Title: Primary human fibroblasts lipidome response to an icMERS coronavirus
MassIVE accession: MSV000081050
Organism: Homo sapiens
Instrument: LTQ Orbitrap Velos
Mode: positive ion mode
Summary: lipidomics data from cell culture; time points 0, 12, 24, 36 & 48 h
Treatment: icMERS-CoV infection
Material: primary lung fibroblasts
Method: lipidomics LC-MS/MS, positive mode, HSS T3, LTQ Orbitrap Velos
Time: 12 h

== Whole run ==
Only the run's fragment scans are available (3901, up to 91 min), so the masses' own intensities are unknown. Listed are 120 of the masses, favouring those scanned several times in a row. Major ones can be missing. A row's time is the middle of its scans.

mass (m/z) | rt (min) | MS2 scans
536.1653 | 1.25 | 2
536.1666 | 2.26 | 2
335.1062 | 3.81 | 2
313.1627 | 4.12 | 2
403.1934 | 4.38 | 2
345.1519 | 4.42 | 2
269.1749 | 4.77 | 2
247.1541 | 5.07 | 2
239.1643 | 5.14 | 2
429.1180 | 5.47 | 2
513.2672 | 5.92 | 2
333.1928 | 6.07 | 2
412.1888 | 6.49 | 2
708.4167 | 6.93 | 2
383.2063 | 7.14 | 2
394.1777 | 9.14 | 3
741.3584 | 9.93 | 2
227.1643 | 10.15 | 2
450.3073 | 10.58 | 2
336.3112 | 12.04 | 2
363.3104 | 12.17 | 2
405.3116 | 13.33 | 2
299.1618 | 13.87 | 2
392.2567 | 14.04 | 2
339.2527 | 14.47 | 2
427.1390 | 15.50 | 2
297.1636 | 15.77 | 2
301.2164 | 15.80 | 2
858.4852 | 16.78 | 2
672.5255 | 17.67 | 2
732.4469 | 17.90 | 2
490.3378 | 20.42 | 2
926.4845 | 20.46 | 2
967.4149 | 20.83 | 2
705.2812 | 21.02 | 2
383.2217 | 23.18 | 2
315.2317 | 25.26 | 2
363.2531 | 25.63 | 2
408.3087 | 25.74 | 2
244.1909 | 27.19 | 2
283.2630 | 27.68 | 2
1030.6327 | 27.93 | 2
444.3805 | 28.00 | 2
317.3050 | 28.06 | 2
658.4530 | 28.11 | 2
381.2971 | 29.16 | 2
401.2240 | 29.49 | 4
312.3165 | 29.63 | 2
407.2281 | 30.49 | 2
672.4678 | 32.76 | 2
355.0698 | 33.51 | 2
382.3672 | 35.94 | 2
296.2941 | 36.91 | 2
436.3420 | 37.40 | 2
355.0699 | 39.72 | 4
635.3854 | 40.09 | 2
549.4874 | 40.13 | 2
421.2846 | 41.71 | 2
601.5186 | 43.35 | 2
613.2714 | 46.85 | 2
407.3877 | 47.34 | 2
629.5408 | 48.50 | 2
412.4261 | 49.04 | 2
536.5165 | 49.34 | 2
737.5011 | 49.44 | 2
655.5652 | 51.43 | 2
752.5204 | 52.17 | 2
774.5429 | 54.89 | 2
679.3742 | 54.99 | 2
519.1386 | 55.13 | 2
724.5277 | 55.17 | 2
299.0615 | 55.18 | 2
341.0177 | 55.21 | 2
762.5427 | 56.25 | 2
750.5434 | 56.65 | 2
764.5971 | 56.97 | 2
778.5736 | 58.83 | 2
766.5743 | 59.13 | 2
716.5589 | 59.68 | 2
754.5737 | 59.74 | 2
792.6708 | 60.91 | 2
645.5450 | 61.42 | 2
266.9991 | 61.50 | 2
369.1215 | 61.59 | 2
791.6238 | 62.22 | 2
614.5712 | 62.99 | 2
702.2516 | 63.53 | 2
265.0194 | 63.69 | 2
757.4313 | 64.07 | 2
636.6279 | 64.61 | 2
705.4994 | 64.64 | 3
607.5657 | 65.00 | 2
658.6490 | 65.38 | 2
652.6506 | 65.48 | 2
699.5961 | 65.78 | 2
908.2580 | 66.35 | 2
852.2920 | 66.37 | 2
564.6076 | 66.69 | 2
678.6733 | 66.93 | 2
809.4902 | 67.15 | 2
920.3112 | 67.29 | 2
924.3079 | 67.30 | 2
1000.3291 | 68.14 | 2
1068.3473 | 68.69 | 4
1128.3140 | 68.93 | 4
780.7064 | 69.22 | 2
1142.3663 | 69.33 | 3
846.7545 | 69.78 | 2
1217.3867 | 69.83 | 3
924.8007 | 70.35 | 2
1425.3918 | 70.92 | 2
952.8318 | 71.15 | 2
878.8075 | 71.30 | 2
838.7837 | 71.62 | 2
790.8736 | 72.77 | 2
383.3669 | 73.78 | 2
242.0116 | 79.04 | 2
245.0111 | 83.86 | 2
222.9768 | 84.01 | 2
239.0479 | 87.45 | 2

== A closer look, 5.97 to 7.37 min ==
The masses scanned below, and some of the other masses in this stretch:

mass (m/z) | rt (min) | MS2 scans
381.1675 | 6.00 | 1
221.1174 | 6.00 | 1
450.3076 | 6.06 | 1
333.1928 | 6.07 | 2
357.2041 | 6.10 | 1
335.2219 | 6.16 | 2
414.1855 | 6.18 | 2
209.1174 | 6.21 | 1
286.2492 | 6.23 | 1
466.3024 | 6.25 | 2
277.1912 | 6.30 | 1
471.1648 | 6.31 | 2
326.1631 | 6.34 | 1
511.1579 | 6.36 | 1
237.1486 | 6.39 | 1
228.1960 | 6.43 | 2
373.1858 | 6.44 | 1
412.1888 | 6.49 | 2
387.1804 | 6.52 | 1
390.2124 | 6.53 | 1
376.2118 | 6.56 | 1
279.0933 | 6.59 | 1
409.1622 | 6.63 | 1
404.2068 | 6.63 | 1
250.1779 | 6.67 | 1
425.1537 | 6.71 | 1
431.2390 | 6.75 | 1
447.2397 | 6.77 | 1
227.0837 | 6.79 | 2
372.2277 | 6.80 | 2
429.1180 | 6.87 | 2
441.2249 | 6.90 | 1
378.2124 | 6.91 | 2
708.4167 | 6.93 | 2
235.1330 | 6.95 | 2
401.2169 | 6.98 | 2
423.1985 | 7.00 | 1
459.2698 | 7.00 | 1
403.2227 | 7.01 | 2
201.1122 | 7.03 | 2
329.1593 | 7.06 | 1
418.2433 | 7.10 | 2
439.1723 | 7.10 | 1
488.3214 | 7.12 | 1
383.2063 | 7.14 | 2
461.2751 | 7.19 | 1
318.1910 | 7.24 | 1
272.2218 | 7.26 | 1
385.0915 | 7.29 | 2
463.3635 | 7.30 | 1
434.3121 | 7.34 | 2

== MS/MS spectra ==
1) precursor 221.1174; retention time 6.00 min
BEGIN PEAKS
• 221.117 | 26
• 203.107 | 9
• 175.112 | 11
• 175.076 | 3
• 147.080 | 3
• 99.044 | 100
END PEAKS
Likely formula C13H16O3 ([M+H]+, ion C13H17O3+). (p = 0.97).
Ranked candidates for C13H16O3 [M+H]+: 5-(4-ethoxyphenyl)-5-methyloxolan-2-one, CCOc1ccc(C2(C)CCC(=O)O2)cc1 0.10; 1-(4-ethoxyphenyl)pentane-1,4-dione, CCOc1ccc(C(=O)CCC(C)=O)cc1 0.04; not listed 0.86
Annotated peaks: 99.044 C5H7O2+; 175.112 C12H15O+ (CH2O2 lost); 203.107 C13H15O2+ (H2O lost); 221.117 C13H17O3+ precursor

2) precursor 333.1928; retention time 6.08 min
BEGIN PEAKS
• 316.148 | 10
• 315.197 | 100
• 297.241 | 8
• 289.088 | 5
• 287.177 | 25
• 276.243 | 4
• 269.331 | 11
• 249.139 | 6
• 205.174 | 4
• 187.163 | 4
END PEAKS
The ion is C17H25N4O3+. This scan alone may not settle the call. Much of the strong signal is not assigned to this ion.

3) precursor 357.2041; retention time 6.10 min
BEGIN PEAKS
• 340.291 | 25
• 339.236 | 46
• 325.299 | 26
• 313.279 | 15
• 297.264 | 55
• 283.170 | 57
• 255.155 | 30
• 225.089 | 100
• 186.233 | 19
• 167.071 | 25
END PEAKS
The ion is C20H30NaO4+. This ion alone may not settle the call.

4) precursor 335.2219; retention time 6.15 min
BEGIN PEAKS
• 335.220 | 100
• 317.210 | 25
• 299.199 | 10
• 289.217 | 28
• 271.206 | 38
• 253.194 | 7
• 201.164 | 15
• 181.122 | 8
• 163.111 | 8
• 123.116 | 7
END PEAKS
Likely formula C20H30O4 ([M+H]+, ion C20H31O4+). (p = 0.71).
Ranked candidates for C20H30O4 [M+H]+: C=CC1(C)CC(O)C2(CCC3C(C)(C(=O)O)CCCC3(C)C2=O)C1 0.19; CC1(O)C(=O)C23CCC4C(C)(C(=O)O)CCCC4(C)C2CCC1C3 0.14; CC12CCC3C4(C)CCCC(C)(C(=O)O)C4CCC3(C1)C(O)C2=O 0.14; 8alpha-8-Hydroxy-12-oxo-13-abieten-18-oic acid, CC(C)C1=CC2(O)CCC3C(C)(C(=O)O)CCCC3(C)C2CC1=O 0.11; CC1(C(=O)O)CCCC2(C)C3CCC4CC3(CCC12)CC4C(=O)O 0.08; not listed 0.34
Annotated peaks: 123.116 C9H15+; 163.111 C11H15O+; 181.122 C11H17O2+; 201.164 C15H21+; 271.206 C19H27O+ (CH2O2 + H2O lost); 289.217 C19H29O2+ (CH2O2 lost); 299.199 C20H27O2+ (2 H2O lost); 317.210 C20H29O3+ (H2O lost); 335.220 C20H31O4+ precursor

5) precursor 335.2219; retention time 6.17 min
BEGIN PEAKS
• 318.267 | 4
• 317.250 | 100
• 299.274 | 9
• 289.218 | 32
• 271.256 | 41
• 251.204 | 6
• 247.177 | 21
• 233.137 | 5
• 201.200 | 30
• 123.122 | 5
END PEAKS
The ion is C20H31O4+. This scan alone may not settle the call. Much of the strong signal is not assigned to this ion.

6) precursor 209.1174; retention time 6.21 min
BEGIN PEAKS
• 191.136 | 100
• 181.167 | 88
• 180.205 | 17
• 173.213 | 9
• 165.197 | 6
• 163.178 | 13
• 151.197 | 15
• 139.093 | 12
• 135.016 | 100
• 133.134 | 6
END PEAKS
Best ion formula, uncertain: C12H17O3+. This scan alone may not settle the call. Much of the strong signal is not assigned to this ion.

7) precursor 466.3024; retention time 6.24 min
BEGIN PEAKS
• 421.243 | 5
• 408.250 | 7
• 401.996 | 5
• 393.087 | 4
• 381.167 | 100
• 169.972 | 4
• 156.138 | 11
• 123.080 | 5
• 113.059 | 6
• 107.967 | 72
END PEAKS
Small ions: 156.138 C9H18NO+, 123.080 C8H11O+.

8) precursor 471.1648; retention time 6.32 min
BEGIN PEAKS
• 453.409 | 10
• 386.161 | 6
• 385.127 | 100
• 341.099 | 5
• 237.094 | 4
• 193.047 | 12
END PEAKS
Likely formula C25H26O9 ([M+H]+, ion C25H27O9+). This scan alone may not settle the call. (p = 0.77).
Annotated peaks: 385.127 C21H21O7+ (C4H6O2 lost)

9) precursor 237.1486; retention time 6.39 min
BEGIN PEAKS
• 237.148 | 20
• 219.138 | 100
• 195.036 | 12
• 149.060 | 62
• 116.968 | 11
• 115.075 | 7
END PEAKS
The ion is C14H21O3+. (p = 1.00).
Annotated peaks: 115.075 C6H11O2+; 149.060 C9H9O2+ (C5H12O lost); 219.138 C14H19O2+ (H2O lost); 237.148 C14H21O3+ precursor

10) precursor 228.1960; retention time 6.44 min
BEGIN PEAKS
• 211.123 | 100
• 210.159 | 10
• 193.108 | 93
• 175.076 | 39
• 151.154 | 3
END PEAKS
The ion is C13H26NO2+. This scan alone may not settle the call. Much of the strong signal is not assigned to this ion.

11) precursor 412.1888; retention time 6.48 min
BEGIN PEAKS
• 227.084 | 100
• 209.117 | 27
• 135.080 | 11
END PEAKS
Likely CC(C)(c1ccc(OCC(O)CO)cc1)c1ccc(OCC(O)CCl)cc1 (C21H27ClO5, [M+NH4]+). (p = 0.80).
Ranked candidates for C21H27ClO5 [M+NH4]+: CC(C)(c1ccc(OCC(O)CO)cc1)c1ccc(OCC(O)CCl)cc1 0.80; not listed 0.20
Annotated peaks: 135.080 C9H11O+; 209.117 C12H17O3+ (*C(C)(C)c1ccc(OCC(O)CO)cc1); 227.084 C12H16ClO2+ (*C(C)(C)c1ccc(OCC(O)CCl)cc1)

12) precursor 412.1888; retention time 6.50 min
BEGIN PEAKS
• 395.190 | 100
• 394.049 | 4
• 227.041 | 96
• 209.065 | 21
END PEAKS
The ion is C21H31ClNO5+. This scan alone may not settle the call. Much of the strong signal is not assigned to this ion.

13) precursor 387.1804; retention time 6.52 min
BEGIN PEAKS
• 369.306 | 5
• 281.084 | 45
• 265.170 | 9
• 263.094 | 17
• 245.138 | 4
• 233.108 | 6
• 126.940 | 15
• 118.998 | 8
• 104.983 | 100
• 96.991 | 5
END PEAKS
Best ion formula, uncertain: C22H27O6+. This scan alone may not settle the call.

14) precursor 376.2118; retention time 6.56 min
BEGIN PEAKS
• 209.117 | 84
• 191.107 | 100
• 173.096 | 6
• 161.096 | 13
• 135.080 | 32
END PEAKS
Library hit: Bisphenol A (2,3-dihydroxypropyl) glycidyl ether; C21H26O5; [M+NH4]+; C(O)C(O)COc1ccc(C(C)(C)c2ccc(OCC3CO3)cc2)cc1.
Annotated peaks: 135.080 C9H11O+; 161.096 C11H13O+; 173.096 C12H13O+; 191.107 C12H15O2+ (*C(C)(C)c1ccc(OCC2CO2)cc1); 209.117 C12H17O3+ (*C(C)(C)c1ccc(OCC(O)CO)cc1)

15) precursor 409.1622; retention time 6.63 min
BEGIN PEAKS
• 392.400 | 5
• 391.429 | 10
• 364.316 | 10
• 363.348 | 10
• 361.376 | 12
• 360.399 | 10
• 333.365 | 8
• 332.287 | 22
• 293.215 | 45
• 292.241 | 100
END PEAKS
Best ion formula, uncertain: C22H26NaO6+. This ion alone may not settle the call. Much of the strong signal is not assigned to this ion.

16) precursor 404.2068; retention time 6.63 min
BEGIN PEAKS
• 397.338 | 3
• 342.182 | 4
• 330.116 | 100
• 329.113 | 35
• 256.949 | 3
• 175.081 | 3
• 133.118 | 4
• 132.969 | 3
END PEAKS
Best ion formula, uncertain: C22H30NO6+. This scan alone may not settle the call. Much of the strong signal is not assigned to this ion.

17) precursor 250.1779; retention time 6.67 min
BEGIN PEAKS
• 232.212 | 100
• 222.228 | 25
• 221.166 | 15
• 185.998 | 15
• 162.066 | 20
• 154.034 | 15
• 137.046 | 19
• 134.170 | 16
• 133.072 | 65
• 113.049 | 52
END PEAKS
Best ion formula, uncertain: C13H25NNaO2+. This ion alone may not settle the call. Much of the strong signal is not assigned to this ion.

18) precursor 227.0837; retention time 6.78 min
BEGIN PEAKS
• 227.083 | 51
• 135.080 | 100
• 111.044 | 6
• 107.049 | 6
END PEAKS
Small ions: 135.080 C9H11O+, 111.044 C6H7O2+, 107.049 C7H7O+. Ranked ion formulas (unconfirmed): C11H16O3P+ 0.20.

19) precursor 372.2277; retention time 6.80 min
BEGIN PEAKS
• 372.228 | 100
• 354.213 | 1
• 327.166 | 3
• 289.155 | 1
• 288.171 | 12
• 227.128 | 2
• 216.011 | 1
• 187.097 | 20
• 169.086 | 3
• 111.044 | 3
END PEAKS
Best ion formula, uncertain: C21H30N3O3+. This scan alone may not settle the call.

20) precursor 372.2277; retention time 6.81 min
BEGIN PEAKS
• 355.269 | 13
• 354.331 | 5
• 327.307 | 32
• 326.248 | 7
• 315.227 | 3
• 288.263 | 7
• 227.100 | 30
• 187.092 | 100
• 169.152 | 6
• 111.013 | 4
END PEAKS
Best ion formula, uncertain: C21H30N3O3+. This scan alone may not settle the call. Much of the strong signal is not assigned to this ion.

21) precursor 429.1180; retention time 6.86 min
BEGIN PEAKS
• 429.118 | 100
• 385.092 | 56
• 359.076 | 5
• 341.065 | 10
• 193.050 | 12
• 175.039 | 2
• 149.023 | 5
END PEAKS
Likely formula C22H20O9 ([M+H]+, ion C22H21O9+). (p = 0.83).
Ranked candidates for C22H20O9 [M+H]+: O=C1OCCOCCOC(=O)c2cccc(c2)C(=O)OCCOC(=O)c2cccc1c2 0.27; O=C1OCCOCCOC(=O)c2ccc(cc2)C(=O)OCCOC(=O)c2ccc1cc2 0.27; not listed 0.46
Annotated peaks: 149.023 C8H5O3+; 193.050 C10H9O4+; 341.065 C18H13O7+ (C4H8O2 lost); 359.076 C18H15O8+ (C4H6O lost); 385.092 C20H17O8+ (C2H4O lost); 429.118 C22H21O9+ precursor

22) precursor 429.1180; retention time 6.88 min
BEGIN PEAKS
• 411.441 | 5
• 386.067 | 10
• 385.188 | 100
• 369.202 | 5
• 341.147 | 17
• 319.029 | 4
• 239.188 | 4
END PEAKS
The ion is C22H21O9+. This scan alone may not settle the call. Much of the strong signal is not assigned to this ion.

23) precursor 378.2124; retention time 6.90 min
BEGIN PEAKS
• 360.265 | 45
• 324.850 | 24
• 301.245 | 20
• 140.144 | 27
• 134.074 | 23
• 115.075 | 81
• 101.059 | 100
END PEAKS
Small ions: 115.075 C6H11O2+, 101.059 C5H9O2+.

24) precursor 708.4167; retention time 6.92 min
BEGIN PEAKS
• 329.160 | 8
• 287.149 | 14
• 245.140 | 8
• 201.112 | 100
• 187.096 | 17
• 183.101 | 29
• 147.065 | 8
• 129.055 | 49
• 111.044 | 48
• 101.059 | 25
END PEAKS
Likely formula C34H58O14 ([M+NH4]+, ion C34H62NO14+). (p = 0.87).
Ranked candidates for C34H58O14 [M+NH4]+: O=C(CCCCC(=O)OCCCCOC(=O)CCCCC(=O)OCCCCOC(=O)CCCCC(=O)OCCCCO)OCCCCO (in silico) 0.14; not listed 0.86
Annotated peaks: 101.059 C5H9O2+; 111.044 C6H7O2+; 129.055 C6H9O3+; 147.065 C6H11O4+; 183.101 C10H15O3+; 187.096 C9H15O4+; 201.112 C10H17O4+; 287.149 C14H23O6+; 329.160 C16H25O7+

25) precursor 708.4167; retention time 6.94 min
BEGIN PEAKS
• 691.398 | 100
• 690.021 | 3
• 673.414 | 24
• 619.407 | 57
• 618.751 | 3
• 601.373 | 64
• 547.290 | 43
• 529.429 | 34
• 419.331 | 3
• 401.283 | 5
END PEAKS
The ion is C34H62NO14+. This scan alone may not settle the call.

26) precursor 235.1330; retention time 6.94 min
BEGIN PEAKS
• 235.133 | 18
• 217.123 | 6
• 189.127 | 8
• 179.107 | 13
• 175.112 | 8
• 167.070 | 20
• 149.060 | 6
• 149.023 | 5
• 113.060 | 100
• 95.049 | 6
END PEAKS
The ion is C14H19O3+. (p = 0.99).
Annotated peaks: 95.049 C6H7O+; 113.060 C6H9O2+; 149.023 C8H5O3+ (C6H14 lost); 149.060 C9H9O2+ (C5H10O lost); 167.070 C9H11O3+ (C5H8 lost); 175.112 C12H15O+ (C2H4O2 lost); 179.107 C11H15O2+ (C3H4O lost); 189.127 C13H17O+ (CH2O2 lost); 217.123 C14H17O2+ (H2O lost); 235.133 C14H19O3+ precursor

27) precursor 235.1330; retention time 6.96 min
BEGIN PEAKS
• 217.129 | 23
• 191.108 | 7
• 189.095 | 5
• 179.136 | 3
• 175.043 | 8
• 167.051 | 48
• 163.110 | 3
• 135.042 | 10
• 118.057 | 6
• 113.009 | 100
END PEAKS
The ion is C14H19O3+. This scan alone may not settle the call. Much of the strong signal is not assigned to this ion.

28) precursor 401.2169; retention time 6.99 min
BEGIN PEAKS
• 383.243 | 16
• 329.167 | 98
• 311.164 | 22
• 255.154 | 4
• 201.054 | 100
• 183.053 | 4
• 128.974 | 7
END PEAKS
Likely (AA-BD)2 cylic, O=C1CCCCC(=O)OCCCCOC(=O)CCCCC(=O)OCCCCO1 (C20H32O8, [M+H]+). (p = 0.72). Class: Carboxylic acids and derivatives. This scan alone may not settle the call.
Ranked candidates for C20H32O8 [M+H]+: (AA-BD)2 cylic, O=C1CCCCC(=O)OCCCCOC(=O)CCCCC(=O)OCCCCO1 0.72; not listed 0.28
Annotated peaks: 201.054 C12H9O3+; 311.164 C20H23O3+

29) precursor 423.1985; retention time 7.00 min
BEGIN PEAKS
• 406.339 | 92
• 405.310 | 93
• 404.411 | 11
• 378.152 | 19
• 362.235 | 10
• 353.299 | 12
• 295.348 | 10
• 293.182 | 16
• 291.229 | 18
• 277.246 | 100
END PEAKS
Appears at about the same time as scan 28, and the two masses fit one molecule, C20H32O8, as [M+H]+ there and [M+Na]+ here. The ion is then C20H32NaO8+.

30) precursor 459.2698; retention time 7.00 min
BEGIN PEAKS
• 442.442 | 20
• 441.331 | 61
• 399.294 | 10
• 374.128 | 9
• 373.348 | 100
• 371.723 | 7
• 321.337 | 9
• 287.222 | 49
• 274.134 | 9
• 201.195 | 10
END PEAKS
The ion is C22H39N2O8+. This ion alone may not settle the call. Much of the strong signal is not assigned to this ion.

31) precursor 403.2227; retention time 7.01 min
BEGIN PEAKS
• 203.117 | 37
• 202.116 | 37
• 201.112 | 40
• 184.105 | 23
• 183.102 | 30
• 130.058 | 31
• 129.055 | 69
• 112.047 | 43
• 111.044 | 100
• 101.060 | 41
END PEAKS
Reads as magnesium adduct ion (MgC16H35N4O4S+). (p = 0.52)

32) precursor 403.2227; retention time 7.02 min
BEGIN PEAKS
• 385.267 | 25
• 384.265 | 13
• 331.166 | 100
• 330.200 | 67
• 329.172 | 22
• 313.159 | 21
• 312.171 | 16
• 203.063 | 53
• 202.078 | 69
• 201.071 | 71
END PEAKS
Best ion formula, uncertain: C22H31N2O5+. (p = 0.57).
Annotated peaks: 201.071 C16H9+; 202.078 C16H10+•; 312.171 C20H24O3+•; 331.166 C18H23N2O4+ (C4H8O lost)

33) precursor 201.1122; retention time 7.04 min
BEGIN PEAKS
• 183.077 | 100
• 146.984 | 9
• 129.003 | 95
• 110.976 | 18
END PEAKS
The ion is C10H17O4+. This scan alone may not settle the call. Much of the strong signal is not assigned to this ion.

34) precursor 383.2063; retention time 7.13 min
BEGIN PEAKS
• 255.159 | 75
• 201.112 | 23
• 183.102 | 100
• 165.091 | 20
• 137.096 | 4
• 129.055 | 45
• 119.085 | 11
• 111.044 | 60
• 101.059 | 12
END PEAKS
Best ion formula, uncertain: C20H31O7+. (p = 0.84).
Annotated peaks: 101.059 C5H9O2+; 111.044 C6H7O2+; 119.085 C9H11+; 129.055 C6H9O3+; 137.096 C9H13O+; 165.091 C10H13O2+; 183.102 C10H15O3+; 201.112 C10H17O4+; 255.159 C14H23O4+

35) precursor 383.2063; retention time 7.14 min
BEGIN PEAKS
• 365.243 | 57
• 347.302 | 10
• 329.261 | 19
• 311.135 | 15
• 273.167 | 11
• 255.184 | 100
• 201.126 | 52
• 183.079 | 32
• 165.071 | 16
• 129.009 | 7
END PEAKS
Best ion formula, uncertain: C20H31O7+. This scan alone may not settle the call. Much of the strong signal is not assigned to this ion.

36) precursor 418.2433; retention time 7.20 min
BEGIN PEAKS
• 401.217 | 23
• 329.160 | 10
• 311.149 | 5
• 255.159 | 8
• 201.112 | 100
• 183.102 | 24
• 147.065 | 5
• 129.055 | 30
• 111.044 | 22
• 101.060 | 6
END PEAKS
Level 3: C20H32O8 | [M+NH4]+ | (AA-BD)2 cylic or isomer | O=C1CCCCC(=O)OCCCCOC(=O)CCCCC(=O)OCCCCO1.
Annotated peaks: 101.060 C5H9O2+; 111.044 C6H7O2+; 129.055 C6H9O3+; 147.065 C6H11O4+; 183.102 C10H15O3+; 201.112 C10H17O4+; 255.159 C14H23O4+; 401.217 C20H33O8+ (NH3 lost)

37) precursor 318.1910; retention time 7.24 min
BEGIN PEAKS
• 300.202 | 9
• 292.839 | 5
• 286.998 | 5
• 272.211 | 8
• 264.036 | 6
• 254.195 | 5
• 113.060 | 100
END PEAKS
Best ion formula, uncertain: C15H28NO6+. This scan alone may not settle the call. (p = 0.81).
Annotated peaks: 113.060 C6H9O2+

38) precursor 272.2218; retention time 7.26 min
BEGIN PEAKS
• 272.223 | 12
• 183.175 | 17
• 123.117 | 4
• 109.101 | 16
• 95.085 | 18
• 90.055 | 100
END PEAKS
[M+H]+ of C15H29NO3; probably 2-(dodecanoylamino)propanoic acid, CCCCCCCCCCCC(=O)NC(C)C(=O)O or a near isomer. (p = 0.82).
Ranked candidates for C15H29NO3 [M+H]+: 2-(dodecanoylamino)propanoic acid, CCCCCCCCCCCC(=O)NC(C)C(=O)O 0.20; N-Dodecanoyl-N-methylglycine, CCCCCCCCCCCC(=O)N(C)CC(=O)O 0.17; not listed 0.63
Annotated peaks: 90.055 C3H8NO2+; 95.085 C7H11+; 109.101 C8H13+; 123.117 C9H15+; 183.175 C12H23O+ (C3H7NO2 lost); 272.223 C15H30NO3+ precursor

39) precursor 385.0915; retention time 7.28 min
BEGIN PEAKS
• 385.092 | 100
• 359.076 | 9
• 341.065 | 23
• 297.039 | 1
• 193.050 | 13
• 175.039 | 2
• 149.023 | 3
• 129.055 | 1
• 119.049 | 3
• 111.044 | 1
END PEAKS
Best ion formula, uncertain: C20H17O8+. (p = 0.87).
Annotated peaks: 119.049 C8H7O+; 149.023 C8H5O3+; 175.039 C10H7O3+; 193.050 C10H9O4+; 297.039 C16H9O6+ (C4H8O2 lost); 341.065 C18H13O7+ (C2H4O lost); 359.076 C18H15O8+ (C2H2 lost); 385.092 C20H17O8+ precursor

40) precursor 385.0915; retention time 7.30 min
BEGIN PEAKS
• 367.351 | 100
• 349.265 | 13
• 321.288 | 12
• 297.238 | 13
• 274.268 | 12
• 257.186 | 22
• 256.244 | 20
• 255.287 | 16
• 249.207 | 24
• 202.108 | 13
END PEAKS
Best ion formula, uncertain: C20H17O8+. This scan alone may not settle the call. Much of the strong signal is not assigned to this ion.

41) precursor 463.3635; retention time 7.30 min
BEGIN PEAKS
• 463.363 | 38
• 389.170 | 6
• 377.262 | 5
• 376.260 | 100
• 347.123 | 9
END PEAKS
Ranked ion formulas (unconfirmed): C26H47N4O3+ 0.22.

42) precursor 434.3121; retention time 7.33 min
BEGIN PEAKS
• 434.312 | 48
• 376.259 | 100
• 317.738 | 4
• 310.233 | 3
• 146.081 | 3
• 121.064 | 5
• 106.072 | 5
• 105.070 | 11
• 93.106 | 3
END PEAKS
Small ions: 105.070 C8H9+.

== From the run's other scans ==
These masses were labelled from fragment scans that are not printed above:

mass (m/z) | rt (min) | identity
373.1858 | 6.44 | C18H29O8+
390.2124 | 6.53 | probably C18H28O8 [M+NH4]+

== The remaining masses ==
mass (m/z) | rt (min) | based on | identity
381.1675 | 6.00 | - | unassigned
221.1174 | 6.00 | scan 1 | probably C13H16O3 [M+H]+
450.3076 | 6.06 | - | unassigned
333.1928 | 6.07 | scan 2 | probably C17H25N4O3+ (the spectrum may be mixed)
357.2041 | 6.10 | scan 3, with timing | probably [M+Na]+ of the molecule that gives 335.2219 (C20H30O4)
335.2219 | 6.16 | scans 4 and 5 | probably C20H30O4 [M+H]+
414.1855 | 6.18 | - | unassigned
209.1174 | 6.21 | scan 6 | tentatively C12H17O3+ (the spectrum may be mixed)
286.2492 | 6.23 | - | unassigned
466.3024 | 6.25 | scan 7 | unassigned
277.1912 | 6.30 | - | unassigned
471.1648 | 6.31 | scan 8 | probably C25H26O9 [M+H]+
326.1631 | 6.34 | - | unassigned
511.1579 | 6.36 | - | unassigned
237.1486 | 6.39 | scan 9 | C14H21O3+
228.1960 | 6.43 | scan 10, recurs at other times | probably C13H26NO2+ (the spectrum may be mixed) (perhaps background, or a peak's tail)
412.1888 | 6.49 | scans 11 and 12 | likely CC(C)(c1ccc(OCC(O)CO)cc1)c1ccc(OCC(O)CCl)cc1, C21H27ClO5 [M+NH4]+
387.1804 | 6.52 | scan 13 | tentatively C22H27O6+
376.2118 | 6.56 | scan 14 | putatively Bisphenol A (2,3-dihydroxypropyl) glycidyl ether, C21H26O5 [M+NH4]+, usually a lab contaminant
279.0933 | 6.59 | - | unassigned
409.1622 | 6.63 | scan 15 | tentatively C22H26NaO6+ (the spectrum may be mixed)
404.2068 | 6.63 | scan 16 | tentatively C22H30NO6+ (the spectrum may be mixed)
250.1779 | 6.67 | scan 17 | tentatively C13H25NNaO2+ (the spectrum may be mixed)
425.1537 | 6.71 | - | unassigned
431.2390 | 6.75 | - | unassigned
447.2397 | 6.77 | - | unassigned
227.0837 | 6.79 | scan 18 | unassigned
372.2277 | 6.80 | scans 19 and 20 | tentatively C21H30N3O3+
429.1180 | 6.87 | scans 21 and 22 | probably C22H20O9 [M+H]+
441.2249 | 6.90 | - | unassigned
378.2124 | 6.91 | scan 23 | unassigned
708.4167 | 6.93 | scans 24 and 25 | probably C34H58O14 [M+NH4]+
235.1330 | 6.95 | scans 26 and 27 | C14H19O3+
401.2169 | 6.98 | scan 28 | likely (AA-BD)2 cylic, C20H32O8 [M+H]+, usually a lab contaminant
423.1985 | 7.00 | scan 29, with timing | probably [M+Na]+ of the molecule that gives 401.2169 (likely (AA-BD)2 cylic), usually a lab contaminant
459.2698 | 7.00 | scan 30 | probably C22H39N2O8+ (the spectrum may be mixed)
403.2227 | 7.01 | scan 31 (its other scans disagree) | probably a magnesium adduct ion
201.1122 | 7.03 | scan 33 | probably C10H17O4+ (the spectrum may be mixed)
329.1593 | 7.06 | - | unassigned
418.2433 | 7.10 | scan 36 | tentatively (AA-BD)2 cylic or an isomer, C20H32O8 [M+NH4]+, usually a lab contaminant
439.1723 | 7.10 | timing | probably [M+K]+ of the molecule that gives 418.2433 (tentatively (AA-BD)2 cylic or an isomer), usually a lab contaminant
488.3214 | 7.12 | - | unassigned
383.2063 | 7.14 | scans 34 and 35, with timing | probably [M+H-H2O]+ of the molecule that gives 418.2433 (tentatively (AA-BD)2 cylic or an isomer), usually a lab contaminant
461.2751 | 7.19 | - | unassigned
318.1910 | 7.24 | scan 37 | tentatively C15H28NO6+
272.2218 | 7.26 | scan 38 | likely 2-(dodecanoylamino)propanoic acid or an isomer, C15H29NO3 [M+H]+
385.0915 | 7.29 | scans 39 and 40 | tentatively C20H17O8+
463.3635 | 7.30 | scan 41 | unassigned
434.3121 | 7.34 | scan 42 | unassigned

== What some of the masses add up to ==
- At 6.16 min, 2 masses probably come from one molecule, C20H30O4: 335.2219 [M+H]+ and 357.2041 [M+Na]+.
- At 6.98 min, 2 masses probably come from one molecule, likely (AA-BD)2 cylic (C20H32O8), usually a lab contaminant: 401.2169 [M+H]+ and 423.1985 [M+Na]+.
- At 7.10 min, 3 masses probably come from one molecule, tentatively (AA-BD)2 cylic or an isomer (C20H32O8), usually a lab contaminant: 418.2433 [M+NH4]+, 439.1723 [M+K]+ and 383.2063 [M+H-H2O]+.